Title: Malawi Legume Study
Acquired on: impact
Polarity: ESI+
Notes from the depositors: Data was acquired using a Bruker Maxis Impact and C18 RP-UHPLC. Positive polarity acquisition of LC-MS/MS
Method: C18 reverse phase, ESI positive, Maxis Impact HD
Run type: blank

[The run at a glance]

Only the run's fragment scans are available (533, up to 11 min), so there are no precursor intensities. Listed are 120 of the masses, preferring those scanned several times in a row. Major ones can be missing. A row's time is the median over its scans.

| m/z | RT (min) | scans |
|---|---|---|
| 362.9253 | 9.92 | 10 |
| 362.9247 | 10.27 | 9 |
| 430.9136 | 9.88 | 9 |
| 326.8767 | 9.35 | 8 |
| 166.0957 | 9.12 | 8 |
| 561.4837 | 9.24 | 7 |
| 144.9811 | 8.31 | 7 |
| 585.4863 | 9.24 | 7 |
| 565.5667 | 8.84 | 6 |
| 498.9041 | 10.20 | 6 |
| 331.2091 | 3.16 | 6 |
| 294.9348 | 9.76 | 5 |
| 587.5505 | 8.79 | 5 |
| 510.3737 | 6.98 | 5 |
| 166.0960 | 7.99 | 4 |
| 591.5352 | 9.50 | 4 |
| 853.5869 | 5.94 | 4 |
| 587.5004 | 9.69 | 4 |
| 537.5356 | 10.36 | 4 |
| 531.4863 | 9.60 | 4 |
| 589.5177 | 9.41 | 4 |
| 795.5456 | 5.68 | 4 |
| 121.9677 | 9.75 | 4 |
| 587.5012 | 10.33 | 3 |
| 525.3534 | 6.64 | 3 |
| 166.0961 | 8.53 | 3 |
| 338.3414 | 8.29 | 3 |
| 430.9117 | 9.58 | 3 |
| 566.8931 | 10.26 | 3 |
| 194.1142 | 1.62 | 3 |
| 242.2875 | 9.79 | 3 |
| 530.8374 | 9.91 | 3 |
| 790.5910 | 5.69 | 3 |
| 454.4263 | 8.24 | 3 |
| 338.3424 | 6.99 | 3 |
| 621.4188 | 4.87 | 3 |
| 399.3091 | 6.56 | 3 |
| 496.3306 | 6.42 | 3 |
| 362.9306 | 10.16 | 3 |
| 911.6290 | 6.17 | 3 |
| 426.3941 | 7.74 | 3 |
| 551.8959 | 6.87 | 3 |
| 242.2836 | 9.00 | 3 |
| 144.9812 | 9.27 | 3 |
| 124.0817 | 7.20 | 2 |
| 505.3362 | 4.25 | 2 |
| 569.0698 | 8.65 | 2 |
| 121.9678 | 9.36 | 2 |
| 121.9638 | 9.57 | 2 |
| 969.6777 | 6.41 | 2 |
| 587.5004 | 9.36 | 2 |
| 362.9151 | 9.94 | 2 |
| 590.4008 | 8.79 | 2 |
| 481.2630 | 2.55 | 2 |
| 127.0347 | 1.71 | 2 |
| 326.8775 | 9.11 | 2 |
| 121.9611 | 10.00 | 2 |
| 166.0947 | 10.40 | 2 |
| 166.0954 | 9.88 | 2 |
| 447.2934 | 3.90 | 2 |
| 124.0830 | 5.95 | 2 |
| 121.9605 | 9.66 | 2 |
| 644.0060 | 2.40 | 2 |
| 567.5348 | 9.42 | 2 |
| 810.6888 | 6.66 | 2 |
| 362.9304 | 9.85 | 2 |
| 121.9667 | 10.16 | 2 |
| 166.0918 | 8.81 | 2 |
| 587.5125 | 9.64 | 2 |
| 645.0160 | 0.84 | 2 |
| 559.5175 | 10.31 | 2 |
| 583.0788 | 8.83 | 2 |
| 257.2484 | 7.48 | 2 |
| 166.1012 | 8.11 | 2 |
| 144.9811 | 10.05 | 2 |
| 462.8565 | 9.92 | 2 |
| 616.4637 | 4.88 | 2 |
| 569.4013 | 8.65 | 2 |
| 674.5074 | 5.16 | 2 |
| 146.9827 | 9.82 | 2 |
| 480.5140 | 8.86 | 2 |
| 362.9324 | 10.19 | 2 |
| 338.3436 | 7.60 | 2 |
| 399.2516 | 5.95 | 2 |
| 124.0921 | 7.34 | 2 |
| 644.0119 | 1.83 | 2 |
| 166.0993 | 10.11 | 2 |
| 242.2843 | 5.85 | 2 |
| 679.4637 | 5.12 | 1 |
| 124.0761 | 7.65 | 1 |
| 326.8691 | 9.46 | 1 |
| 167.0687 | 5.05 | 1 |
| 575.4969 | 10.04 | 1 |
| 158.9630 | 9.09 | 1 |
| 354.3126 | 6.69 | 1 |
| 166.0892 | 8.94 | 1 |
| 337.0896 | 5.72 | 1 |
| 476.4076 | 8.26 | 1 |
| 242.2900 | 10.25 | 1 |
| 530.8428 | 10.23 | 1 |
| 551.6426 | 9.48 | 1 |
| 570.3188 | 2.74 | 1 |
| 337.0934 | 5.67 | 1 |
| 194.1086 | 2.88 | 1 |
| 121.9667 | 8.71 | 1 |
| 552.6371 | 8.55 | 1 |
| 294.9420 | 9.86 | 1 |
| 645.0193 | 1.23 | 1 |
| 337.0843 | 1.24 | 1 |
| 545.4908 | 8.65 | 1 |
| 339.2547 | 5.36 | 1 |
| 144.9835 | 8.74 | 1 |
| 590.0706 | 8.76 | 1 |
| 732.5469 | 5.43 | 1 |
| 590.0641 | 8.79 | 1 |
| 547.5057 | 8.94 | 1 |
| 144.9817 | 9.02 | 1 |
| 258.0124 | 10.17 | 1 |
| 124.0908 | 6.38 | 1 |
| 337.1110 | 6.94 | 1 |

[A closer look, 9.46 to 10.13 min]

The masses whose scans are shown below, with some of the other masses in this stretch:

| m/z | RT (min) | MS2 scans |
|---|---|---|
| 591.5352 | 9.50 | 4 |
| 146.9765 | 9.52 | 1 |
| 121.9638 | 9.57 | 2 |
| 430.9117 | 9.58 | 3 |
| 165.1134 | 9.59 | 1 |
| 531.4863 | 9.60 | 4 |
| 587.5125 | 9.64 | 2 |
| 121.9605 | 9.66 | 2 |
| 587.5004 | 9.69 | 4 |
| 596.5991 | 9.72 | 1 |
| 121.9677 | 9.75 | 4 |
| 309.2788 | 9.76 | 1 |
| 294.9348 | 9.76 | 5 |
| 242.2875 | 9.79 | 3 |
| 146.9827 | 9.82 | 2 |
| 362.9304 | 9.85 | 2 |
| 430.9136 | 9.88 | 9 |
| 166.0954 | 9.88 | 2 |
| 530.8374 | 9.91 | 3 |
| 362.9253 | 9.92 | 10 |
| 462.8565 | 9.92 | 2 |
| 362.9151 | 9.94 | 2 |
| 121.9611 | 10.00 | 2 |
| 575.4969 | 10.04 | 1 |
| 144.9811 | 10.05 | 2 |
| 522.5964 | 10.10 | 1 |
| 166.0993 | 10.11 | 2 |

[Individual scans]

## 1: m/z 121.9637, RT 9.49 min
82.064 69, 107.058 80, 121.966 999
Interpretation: Likely inorganic or metal-containing ion. This scan alone may not settle the call.

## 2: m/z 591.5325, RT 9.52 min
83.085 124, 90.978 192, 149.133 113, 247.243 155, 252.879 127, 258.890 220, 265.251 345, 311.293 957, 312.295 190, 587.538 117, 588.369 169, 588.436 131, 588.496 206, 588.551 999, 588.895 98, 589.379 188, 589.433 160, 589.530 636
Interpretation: Composition C38H71O4+; not identified further. This scan alone may not settle the call. Much of the strong signal is not assigned to this ion.

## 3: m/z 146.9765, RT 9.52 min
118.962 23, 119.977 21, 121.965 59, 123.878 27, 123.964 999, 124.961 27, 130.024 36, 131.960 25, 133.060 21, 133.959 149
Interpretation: Likely inorganic or metal-containing ion.

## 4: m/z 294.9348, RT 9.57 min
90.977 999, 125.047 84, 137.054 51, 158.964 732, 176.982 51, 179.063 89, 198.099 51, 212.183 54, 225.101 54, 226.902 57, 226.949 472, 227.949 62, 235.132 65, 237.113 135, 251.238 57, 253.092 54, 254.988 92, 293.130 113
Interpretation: Likely inorganic or metal-containing ion.

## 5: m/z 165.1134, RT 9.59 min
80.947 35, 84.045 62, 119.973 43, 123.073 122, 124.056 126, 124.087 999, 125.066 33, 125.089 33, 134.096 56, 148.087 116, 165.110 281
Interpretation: Best ion formula, uncertain: C8H13N4+. This scan alone may not settle the call.
Annotated peaks: 124.087 = C6H10N3+; 148.087 = C8H10N3+

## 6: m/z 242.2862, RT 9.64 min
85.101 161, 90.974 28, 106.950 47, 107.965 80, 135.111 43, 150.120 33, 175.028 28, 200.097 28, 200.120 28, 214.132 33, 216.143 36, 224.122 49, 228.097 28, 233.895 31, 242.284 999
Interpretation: Best ion formula, uncertain: C16H36N+. This scan alone may not settle the call.

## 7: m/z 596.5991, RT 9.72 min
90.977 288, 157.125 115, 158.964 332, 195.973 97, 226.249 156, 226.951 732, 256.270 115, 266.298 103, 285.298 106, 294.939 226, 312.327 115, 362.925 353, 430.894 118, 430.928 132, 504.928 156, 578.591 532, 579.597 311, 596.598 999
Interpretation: Best ion formula, uncertain: C38H78NO3+. Much of the strong signal is not assigned to this ion.

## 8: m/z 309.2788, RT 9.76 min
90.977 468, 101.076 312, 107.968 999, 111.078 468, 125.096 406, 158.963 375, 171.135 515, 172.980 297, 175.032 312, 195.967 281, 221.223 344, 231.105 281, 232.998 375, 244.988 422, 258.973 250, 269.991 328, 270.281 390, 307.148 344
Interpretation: Best ion formula, uncertain: C20H37O2+. This scan alone may not settle the call.

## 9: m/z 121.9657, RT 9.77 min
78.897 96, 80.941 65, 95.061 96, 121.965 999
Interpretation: Likely inorganic or metal-containing ion. This scan alone may not settle the call.

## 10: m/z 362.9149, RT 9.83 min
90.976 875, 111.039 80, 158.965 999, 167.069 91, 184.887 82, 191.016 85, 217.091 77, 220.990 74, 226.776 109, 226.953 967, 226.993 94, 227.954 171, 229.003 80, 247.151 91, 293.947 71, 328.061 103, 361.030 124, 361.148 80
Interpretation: Likely inorganic or metal-containing ion.

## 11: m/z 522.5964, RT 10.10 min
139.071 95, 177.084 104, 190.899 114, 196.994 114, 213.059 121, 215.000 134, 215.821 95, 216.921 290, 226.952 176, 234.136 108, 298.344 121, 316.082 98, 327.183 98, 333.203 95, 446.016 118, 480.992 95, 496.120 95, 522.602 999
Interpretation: Best ion formula, uncertain: C36H76N+.

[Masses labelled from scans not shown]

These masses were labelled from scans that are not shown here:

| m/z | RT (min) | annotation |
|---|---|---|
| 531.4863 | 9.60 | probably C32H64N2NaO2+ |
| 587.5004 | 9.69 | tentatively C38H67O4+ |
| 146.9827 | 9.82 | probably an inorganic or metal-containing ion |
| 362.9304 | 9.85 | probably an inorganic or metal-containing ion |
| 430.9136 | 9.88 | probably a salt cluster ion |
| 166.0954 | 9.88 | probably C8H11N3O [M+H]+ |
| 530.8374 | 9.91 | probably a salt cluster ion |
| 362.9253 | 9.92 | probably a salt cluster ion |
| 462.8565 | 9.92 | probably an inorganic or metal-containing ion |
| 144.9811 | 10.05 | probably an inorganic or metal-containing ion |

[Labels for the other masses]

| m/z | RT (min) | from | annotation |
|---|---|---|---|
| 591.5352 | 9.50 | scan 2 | probably C38H71O4+ (the spectrum may be mixed) |
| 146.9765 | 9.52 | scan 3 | probably an inorganic or metal-containing ion |
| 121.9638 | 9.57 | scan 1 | probably an inorganic or metal-containing ion |
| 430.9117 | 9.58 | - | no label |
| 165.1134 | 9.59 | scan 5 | tentatively C8H13N4+ |
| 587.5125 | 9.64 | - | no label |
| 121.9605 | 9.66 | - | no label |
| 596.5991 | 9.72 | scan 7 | tentatively C38H78NO3+ (the spectrum may be mixed) |
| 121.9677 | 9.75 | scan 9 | probably an inorganic or metal-containing ion |
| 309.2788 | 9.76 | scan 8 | tentatively C20H37O2+ |
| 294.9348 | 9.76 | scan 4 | probably an inorganic or metal-containing ion |
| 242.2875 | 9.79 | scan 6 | tentatively C16H36N+ |
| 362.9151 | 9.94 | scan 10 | probably an inorganic or metal-containing ion |
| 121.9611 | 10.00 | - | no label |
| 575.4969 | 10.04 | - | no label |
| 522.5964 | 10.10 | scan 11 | tentatively C36H76N+ |
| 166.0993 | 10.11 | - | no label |